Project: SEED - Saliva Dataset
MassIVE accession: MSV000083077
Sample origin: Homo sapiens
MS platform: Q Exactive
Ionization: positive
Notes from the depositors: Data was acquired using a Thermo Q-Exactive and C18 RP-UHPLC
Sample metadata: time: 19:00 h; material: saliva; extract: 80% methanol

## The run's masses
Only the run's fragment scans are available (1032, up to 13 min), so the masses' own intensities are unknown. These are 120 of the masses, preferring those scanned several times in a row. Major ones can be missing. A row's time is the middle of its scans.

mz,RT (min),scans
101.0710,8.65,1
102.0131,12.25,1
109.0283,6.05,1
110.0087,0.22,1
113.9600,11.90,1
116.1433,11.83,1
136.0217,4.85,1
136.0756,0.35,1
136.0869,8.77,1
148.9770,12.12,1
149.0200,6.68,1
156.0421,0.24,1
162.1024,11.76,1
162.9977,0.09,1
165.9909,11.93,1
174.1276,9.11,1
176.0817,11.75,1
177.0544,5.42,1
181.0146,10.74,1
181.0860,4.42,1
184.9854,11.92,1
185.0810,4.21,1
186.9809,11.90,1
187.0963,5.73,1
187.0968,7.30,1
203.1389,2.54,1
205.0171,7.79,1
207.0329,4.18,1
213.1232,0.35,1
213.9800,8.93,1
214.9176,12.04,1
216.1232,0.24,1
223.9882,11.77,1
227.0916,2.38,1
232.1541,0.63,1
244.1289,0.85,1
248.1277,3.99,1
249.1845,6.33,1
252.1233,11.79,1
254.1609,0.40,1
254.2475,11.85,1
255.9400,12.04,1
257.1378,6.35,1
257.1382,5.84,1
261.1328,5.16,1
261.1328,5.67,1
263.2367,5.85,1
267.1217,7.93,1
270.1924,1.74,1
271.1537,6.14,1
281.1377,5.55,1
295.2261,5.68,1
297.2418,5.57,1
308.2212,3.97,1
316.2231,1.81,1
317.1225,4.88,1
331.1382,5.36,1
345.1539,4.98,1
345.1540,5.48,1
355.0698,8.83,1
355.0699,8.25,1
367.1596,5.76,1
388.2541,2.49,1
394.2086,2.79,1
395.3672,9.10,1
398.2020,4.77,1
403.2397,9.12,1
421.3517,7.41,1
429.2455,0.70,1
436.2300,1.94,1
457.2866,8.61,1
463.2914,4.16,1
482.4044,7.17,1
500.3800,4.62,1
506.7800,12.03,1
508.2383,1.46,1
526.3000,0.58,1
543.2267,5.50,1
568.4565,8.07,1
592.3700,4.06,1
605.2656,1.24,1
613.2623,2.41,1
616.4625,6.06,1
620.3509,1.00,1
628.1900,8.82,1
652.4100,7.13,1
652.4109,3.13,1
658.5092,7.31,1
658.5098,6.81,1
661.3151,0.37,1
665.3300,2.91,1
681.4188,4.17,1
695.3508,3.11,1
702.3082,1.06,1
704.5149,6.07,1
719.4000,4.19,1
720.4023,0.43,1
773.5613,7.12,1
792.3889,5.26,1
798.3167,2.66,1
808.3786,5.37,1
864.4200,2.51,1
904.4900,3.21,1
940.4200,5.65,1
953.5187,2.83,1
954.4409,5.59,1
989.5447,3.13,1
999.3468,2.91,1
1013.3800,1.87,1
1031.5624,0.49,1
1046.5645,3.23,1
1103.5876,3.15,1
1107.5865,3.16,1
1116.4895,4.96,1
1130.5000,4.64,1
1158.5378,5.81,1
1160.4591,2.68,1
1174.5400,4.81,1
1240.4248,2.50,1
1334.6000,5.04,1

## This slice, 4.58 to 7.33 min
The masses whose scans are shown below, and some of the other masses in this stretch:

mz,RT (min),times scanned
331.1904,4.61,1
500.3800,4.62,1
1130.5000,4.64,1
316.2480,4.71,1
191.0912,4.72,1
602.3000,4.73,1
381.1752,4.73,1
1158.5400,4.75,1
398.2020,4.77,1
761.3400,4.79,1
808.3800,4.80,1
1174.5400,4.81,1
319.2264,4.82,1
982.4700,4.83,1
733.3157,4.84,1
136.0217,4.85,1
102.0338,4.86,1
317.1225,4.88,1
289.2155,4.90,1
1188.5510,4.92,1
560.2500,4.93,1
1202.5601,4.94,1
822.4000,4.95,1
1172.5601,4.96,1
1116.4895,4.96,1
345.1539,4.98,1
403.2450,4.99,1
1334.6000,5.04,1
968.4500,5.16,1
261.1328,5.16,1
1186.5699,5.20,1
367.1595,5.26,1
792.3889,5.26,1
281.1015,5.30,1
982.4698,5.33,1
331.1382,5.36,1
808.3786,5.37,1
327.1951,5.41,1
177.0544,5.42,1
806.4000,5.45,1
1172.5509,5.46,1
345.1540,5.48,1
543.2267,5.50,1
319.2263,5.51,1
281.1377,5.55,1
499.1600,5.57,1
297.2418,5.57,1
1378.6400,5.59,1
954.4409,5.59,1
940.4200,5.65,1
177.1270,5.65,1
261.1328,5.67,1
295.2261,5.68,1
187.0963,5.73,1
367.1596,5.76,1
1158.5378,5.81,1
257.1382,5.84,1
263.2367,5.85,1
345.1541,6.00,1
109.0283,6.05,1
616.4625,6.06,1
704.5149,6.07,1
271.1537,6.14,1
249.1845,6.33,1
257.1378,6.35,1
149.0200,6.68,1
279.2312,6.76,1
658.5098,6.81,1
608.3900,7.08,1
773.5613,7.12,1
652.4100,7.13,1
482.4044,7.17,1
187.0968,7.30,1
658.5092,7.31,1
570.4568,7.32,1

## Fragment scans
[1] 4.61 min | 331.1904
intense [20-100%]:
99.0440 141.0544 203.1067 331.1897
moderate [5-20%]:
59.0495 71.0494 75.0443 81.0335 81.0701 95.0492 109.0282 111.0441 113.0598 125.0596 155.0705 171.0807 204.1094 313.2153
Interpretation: The ion is C20H27O4+. Estimated probability 1.00.
Peaks: 331.1897 C20H27O4+ (precursor); 203.1067 C13H15O2+; 171.0807 C12H11O+; 155.0705 C8H11O3+; 141.0544 C7H9O3+; 125.0596 C7H9O2+; 113.0598 C6H9O2+; 111.0441 C6H7O2+; 109.0282 C6H5O2+; 99.0440 C5H7O2+; 95.0492 C6H7O+; 81.0701 C6H9+; 81.0335 C5H5O+; 75.0443 C3H7O2+; 71.0494 C4H7O+; 59.0495 C3H7O+

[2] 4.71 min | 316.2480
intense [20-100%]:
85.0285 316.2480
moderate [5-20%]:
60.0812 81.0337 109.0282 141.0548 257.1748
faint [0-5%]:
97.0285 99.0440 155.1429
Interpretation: CAR 10:0, C17H33NO4, [M+H]+ (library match). The spectrum gives chain length, not branching or attachment site.
Peaks: 316.2480 C17H34NO4+ (precursor); 257.1748 C14H25O4+ (C3H9N lost); 155.1429 C10H19O+; 85.0285 C4H5O2+; 60.0812 C3H10N+

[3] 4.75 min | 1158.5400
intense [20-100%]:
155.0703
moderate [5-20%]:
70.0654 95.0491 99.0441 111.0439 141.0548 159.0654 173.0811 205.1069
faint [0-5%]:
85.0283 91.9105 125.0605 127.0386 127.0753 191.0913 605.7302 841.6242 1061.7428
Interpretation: Best ion formula, uncertain: C48H88NO30+. Estimated probability 0.58.
Peaks: 205.1069 C9H17O5+; 173.0811 C8H13O4+; 159.0654 C7H11O4+; 155.0703 C8H11O3+; 141.0548 C7H9O3+; 111.0439 C6H7O2+; 99.0441 C5H7O2+; 95.0491 C6H7O+

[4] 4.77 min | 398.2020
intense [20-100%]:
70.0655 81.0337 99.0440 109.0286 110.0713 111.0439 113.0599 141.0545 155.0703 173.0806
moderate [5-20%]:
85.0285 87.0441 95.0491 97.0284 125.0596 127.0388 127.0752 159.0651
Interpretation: Best ion formula, uncertain: C16H32NO10+. Estimated probability 0.82.
Peaks: 173.0806 C8H13O4+; 159.0651 C7H11O4+; 155.0703 C8H11O3+; 141.0545 C7H9O3+; 127.0752 C7H11O2+; 127.0388 C6H7O3+; 125.0596 C7H9O2+; 113.0599 C6H9O2+; 111.0439 C6H7O2+; 109.0286 C6H5O2+; 99.0440 C5H7O2+; 97.0284 C5H5O2+; 95.0491 C6H7O+; 87.0441 C4H7O2+; 85.0285 C4H5O2+; 81.0337 C5H5O+

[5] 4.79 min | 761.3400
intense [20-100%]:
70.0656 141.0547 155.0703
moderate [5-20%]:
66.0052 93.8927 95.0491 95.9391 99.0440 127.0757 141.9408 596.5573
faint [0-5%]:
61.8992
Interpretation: Fragments with one fitting formula: 155.0703 C8H11O3+, 141.0547 C7H9O3+, 127.0757 C7H11O2+, 99.0440 C5H7O2+, 95.0491 C6H7O+, 70.0656 C4H8N+. Commonly read as 70.0656 (proline immonium), though other structures fit. No confident formula. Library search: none.

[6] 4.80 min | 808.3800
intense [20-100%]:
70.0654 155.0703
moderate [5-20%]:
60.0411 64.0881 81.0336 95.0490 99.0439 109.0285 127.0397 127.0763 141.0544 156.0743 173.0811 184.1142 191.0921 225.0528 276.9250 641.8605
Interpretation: Fragments with one fitting formula: 155.0703 C8H11O3+, 141.0544 C7H9O3+, 127.0397 C6H7O3+, 109.0285 C6H5O2+, 99.0439 C5H7O2+, 95.0490 C6H7O+, 81.0336 C5H5O+, 70.0654 C4H8N+. Commonly read as 70.0654 (proline immonium), though other structures fit. No confident formula. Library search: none.

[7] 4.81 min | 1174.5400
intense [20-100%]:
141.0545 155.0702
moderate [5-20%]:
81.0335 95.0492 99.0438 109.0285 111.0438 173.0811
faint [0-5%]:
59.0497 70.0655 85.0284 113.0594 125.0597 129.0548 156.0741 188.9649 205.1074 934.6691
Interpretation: Fragments with one fitting formula: 155.0702 C8H11O3+, 141.0545 C7H9O3+, 109.0285 C6H5O2+, 99.0438 C5H7O2+, 95.0492 C6H7O+, 81.0335 C5H5O+. No confident formula. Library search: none.

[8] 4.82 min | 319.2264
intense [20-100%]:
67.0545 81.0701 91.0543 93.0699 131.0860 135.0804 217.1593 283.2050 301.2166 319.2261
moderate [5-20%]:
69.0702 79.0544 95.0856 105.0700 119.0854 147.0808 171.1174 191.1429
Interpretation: The ion is C20H31O3+. Estimated probability 1.00.
Peaks: 319.2261 C20H31O3+ (precursor); 301.2166 C20H29O2+ (H2O lost); 283.2050 C20H27O+ (2 H2O lost); 217.1593 C15H21O+; 191.1429 C13H19O+; 171.1174 C13H15+; 147.0808 C10H11O+; 135.0804 C9H11O+; 131.0860 C10H11+; 119.0854 C9H11+; 105.0700 C8H9+; 95.0856 C7H11+; 93.0699 C7H9+; 91.0543 C7H7+; 81.0701 C6H9+; 79.0544 C6H7+; 69.0702 C5H9+; 67.0545 C5H7+

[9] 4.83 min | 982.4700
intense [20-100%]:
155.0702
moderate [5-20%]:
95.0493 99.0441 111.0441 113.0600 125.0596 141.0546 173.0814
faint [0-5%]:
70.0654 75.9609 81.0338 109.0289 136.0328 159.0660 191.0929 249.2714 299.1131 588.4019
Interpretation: Fragments with one fitting formula: 155.0702 C8H11O3+, 141.0546 C7H9O3+, 125.0596 C7H9O2+, 113.0600 C6H9O2+, 111.0441 C6H7O2+, 99.0441 C5H7O2+, 95.0493 C6H7O+. No confident formula. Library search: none.

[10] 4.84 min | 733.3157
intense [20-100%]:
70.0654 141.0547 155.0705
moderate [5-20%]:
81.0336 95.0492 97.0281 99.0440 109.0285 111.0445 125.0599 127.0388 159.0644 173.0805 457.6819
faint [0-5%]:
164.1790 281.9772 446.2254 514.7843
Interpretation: Fragments with one fitting formula: 155.0705 C8H11O3+, 141.0547 C7H9O3+, 127.0388 C6H7O3+, 125.0599 C7H9O2+, 111.0445 C6H7O2+, 109.0285 C6H5O2+, 99.0440 C5H7O2+, 97.0281 C5H5O2+, 95.0492 C6H7O+, 81.0336 C5H5O+, 70.0654 C4H8N+. Commonly read as 70.0654 (proline immonium), though other structures fit. No confident formula. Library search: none.

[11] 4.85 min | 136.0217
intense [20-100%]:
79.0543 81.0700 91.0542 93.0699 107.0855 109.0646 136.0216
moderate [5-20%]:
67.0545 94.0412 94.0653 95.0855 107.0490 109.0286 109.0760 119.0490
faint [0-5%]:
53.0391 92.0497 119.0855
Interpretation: No confident formula. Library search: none.

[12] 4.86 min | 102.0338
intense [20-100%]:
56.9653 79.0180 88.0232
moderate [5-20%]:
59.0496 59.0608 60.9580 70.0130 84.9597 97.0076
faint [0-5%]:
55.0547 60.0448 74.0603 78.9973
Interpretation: No confident formula. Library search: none.

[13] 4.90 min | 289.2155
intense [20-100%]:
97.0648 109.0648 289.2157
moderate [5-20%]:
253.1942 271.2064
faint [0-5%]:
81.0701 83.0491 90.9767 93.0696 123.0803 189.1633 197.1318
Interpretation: Level 2: Testosterone | C19H28O2 | [M+H]+ | CC12CCC(=O)C=C1CCC1C2CCC2(C)C(O)CCC12 No standard was run, so an isomer is possible.
Peaks: 289.2157 C19H29O2+ (precursor); 271.2064 C19H27O+ (H2O lost); 253.1942 C19H25+ (2 H2O lost); 109.0648 C7H9O+; 97.0648 C6H9O+; 83.0491 C5H7O+

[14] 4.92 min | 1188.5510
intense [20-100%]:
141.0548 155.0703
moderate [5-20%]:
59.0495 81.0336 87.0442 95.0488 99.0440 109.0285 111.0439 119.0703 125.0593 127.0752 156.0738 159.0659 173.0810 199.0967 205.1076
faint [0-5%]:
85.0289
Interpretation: Fragments with one fitting formula: 173.0810 C8H13O4+, 155.0703 C8H11O3+, 141.0548 C7H9O3+, 127.0752 C7H11O2+, 119.0703 C5H11O3+, 111.0439 C6H7O2+, 109.0285 C6H5O2+, 99.0440 C5H7O2+, 87.0442 C4H7O2+, 81.0336 C5H5O+, 59.0495 C3H7O+. No confident formula. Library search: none.

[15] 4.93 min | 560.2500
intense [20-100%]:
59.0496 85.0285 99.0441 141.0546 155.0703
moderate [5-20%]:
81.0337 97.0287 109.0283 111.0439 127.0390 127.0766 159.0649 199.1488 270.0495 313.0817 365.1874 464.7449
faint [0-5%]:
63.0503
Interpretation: Fragments with one fitting formula: 155.0703 C8H11O3+, 141.0546 C7H9O3+, 127.0390 C6H7O3+, 111.0439 C6H7O2+, 109.0283 C6H5O2+, 99.0441 C5H7O2+, 97.0287 C5H5O2+, 85.0285 C4H5O2+, 81.0337 C5H5O+, 59.0496 C3H7O+. No confident formula. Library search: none.

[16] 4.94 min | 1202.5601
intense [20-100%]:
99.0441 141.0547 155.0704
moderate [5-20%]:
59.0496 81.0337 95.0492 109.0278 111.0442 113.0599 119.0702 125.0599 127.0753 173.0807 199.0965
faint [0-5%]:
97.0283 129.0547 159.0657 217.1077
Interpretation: Fragments with one fitting formula: 155.0704 C8H11O3+, 141.0547 C7H9O3+, 127.0753 C7H11O2+, 125.0599 C7H9O2+, 119.0702 C5H11O3+, 113.0599 C6H9O2+, 111.0442 C6H7O2+, 99.0441 C5H7O2+, 95.0492 C6H7O+, 81.0337 C5H5O+, 59.0496 C3H7O+. No confident formula. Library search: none.

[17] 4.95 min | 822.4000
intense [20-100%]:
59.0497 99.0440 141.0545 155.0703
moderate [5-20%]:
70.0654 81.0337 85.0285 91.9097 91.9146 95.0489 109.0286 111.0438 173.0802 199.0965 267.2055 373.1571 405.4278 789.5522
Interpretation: Fragments with one fitting formula: 155.0703 C8H11O3+, 141.0545 C7H9O3+, 109.0286 C6H5O2+, 99.0440 C5H7O2+, 95.0489 C6H7O+, 85.0285 C4H5O2+, 81.0337 C5H5O+, 70.0654 C4H8N+, 59.0497 C3H7O+. No confident formula. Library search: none.

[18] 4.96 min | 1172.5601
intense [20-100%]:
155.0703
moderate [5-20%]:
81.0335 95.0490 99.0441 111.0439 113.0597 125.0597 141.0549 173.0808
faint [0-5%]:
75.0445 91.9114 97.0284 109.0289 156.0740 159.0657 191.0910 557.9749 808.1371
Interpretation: Fragments with one fitting formula: 155.0703 C8H11O3+, 141.0549 C7H9O3+, 125.0597 C7H9O2+, 113.0597 C6H9O2+, 111.0439 C6H7O2+, 99.0441 C5H7O2+, 95.0490 C6H7O+, 81.0335 C5H5O+. No confident formula. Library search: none.

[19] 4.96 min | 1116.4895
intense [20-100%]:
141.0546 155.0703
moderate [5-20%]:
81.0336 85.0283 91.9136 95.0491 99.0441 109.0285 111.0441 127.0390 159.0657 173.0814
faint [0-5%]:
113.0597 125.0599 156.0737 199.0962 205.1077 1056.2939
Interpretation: Fragments with one fitting formula: 155.0703 C8H11O3+, 141.0546 C7H9O3+, 127.0390 C6H7O3+, 111.0441 C6H7O2+, 109.0285 C6H5O2+, 99.0441 C5H7O2+, 95.0491 C6H7O+, 85.0283 C4H5O2+, 81.0336 C5H5O+. No confident formula. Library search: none.

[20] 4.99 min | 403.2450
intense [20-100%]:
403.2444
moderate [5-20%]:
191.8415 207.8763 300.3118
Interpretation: Best ion formula, uncertain: C22H36NaO5+.

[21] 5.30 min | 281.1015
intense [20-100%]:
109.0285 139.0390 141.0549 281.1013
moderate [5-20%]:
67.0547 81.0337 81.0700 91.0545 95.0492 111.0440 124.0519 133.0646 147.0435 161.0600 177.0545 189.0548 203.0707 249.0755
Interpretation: Best ion formula, uncertain: C14H17O6+. Estimated probability 0.56.
Peaks: 281.1013 C14H17O6+ (precursor); 249.0755 C13H13O5+ (CH4O lost); 203.0707 C12H11O3+ (C2H6O3 lost); 189.0548 C11H9O3+ (C3H8O3 lost); 177.0545 C10H9O3+; 161.0600 C10H9O2+; 147.0435 C9H7O2+; 141.0549 C7H9O3+; 139.0390 C7H7O3+; 133.0646 C9H9O+; 124.0519 C7H8O2+•; 111.0440 C6H7O2+; 109.0285 C6H5O2+; 95.0492 C6H7O+; 91.0545 C7H7+; 81.0700 C6H9+; 81.0337 C5H5O+; 67.0547 C5H7+

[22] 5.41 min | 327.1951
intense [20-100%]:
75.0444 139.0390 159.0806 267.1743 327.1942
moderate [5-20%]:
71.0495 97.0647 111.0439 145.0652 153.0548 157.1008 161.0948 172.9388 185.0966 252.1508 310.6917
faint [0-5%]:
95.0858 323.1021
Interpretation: Best ion formula, uncertain: C21H27O3+. Estimated probability 0.89.
Peaks: 327.1942 C21H27O3+ (precursor); 267.1743 C19H23O+ (C2H4O2 lost); 252.1508 C18H20O+•; 185.0966 C13H13O+; 159.0806 C11H11O+; 157.1008 C12H13+; 153.0548 C8H9O3+; 145.0652 C10H9O+; 139.0390 C7H7O3+; 111.0439 C6H7O2+; 97.0647 C6H9O+; 95.0858 C7H11+; 75.0444 C3H7O2+; 71.0495 C4H7O+

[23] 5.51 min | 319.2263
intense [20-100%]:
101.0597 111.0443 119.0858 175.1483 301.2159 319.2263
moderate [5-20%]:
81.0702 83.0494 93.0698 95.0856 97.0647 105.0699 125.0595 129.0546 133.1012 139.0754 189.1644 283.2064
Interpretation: The ion is C20H31O3+. Estimated probability 1.00.
Peaks: 319.2263 C20H31O3+ (precursor); 301.2159 C20H29O2+ (H2O lost); 283.2064 C20H27O+ (2 H2O lost); 189.1644 C14H21+; 175.1483 C13H19+; 139.0754 C8H11O2+; 133.1012 C10H13+; 129.0546 C6H9O3+; 125.0595 C7H9O2+; 119.0858 C9H11+; 111.0443 C6H7O2+; 105.0699 C8H9+; 101.0597 C5H9O2+; 97.0647 C6H9O+; 95.0856 C7H11+; 93.0698 C7H9+; 83.0494 C5H7O+; 81.0702 C6H9+

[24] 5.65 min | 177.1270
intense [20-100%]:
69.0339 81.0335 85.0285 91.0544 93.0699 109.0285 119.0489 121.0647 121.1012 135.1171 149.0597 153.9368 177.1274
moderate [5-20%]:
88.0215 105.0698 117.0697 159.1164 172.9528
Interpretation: The ion is C12H17O+. Estimated probability 1.00.
Peaks: 177.1274 C12H17O+ (precursor); 159.1164 C12H15+ (H2O lost); 135.1171 C10H15+ (C2H2O lost); 121.1012 C9H13+ (C3H4O lost); 121.0647 C8H9O+ (C4H8 lost); 119.0489 C8H7O+ (C4H10 lost); 117.0697 C9H9+ (C3H8O lost); 105.0698 C8H9+ (C4H8O lost); 93.0699 C7H9+ (C5H8O lost); 91.0544 C7H7+ (C5H10O lost); 81.0335 C5H5O+ (C7H12 lost); 69.0339 C4H5O+

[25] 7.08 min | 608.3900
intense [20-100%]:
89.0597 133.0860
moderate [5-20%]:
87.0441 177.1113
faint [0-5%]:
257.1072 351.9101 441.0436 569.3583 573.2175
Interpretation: Fragments with one fitting formula: 133.0860 C6H13O3+, 89.0597 C4H9O2+, 87.0441 C4H7O2+. Commonly read as 133.0860 (polyethylene glycol unit), 89.0597 (polyethylene glycol unit), though other structures fit. Tentative formulas, best first: C32H54N3O8+ 0.23. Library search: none.

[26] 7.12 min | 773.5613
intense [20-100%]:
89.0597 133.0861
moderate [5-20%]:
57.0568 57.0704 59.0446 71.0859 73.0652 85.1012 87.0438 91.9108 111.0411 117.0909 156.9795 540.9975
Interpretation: C39H81O14+; most likely C39H80O14 as [M+H]+. No structure assigned. Estimated probability 0.79.
Chance of each structure for C39H80O14 [M+H]+: CCCCCCCCCCCCCOCCOCCOCCOCCOCCOCCOCCOCCOCCOCCOCCOCCOCCO, p=0.29; CC(C)CCCCCCCCCCOCCOCCOCCOCCOCCOCCOCCOCCOCCOCCOCCOCCOCCO, p=0.04; none of these, p=0.67
Peaks: 133.0861 C6H13O3+; 117.0909 C6H13O2+; 89.0597 C4H9O2+; 87.0438 C4H7O2+; 85.1012 C6H13+; 73.0652 C4H9O+; 71.0859 C5H11+; 57.0704 C4H9+

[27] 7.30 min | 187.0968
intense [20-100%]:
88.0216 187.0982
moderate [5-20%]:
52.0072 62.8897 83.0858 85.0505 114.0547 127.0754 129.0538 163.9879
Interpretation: Best ion formula, uncertain: C9H15O4+. A better scan would help confirm this.

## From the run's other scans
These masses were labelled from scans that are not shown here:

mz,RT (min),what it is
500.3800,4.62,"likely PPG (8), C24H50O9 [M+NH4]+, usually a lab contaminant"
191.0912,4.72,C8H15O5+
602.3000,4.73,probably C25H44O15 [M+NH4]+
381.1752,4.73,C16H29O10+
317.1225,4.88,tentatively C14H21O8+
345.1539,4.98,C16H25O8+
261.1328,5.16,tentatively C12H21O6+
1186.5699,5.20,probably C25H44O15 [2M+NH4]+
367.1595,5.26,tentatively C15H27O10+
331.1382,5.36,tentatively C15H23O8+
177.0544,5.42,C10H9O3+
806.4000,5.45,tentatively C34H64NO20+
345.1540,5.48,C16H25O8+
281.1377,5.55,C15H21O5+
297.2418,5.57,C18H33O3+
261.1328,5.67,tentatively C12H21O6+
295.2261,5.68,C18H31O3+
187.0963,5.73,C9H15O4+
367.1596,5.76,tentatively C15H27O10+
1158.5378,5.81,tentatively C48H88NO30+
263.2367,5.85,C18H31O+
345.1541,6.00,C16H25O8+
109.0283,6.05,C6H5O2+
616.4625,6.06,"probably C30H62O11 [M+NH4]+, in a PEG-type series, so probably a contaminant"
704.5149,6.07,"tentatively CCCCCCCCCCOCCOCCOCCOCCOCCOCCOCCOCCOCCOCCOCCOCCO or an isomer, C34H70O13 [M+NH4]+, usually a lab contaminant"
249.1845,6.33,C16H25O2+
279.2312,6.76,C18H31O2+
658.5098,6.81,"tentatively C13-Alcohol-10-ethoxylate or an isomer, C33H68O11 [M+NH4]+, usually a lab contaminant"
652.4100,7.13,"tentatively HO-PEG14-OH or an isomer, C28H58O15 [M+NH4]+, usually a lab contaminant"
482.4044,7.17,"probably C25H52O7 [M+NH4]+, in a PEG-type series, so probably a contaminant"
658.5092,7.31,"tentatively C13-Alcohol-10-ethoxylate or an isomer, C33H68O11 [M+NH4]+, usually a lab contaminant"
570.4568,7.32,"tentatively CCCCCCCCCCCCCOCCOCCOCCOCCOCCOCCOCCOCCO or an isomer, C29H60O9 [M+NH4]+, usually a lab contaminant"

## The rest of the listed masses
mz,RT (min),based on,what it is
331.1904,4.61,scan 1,C20H27O4+
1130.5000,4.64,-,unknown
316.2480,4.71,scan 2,"putatively CAR 10:0, C17H33NO4 [M+H]+"
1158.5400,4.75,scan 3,tentatively C48H88NO30+
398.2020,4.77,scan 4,tentatively C16H32NO10+
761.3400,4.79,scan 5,unknown
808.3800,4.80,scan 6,unknown
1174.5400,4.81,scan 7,unknown
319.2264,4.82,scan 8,C20H31O3+
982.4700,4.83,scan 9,unknown
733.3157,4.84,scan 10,unknown
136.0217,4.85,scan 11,unknown
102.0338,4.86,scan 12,unknown
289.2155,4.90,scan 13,"putatively Testosterone, C19H28O2 [M+H]+"
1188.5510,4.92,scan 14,unknown
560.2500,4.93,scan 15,unknown
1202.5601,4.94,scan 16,unknown
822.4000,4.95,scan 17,unknown
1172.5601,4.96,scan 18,unknown
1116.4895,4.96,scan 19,unknown
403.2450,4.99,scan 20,tentatively C22H36NaO5+
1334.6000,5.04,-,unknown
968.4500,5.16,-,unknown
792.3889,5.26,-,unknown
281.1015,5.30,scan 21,tentatively C14H17O6+
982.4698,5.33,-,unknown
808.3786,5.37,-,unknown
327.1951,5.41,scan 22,tentatively C21H27O3+
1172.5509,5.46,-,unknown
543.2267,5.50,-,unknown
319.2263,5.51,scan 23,C20H31O3+
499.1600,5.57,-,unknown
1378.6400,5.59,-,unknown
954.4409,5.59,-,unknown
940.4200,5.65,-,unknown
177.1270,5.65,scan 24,C12H17O+
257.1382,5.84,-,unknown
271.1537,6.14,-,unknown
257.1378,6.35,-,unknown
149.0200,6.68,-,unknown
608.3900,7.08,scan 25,unknown
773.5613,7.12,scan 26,probably C39H80O14 [M+H]+
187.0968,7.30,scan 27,tentatively C9H15O4+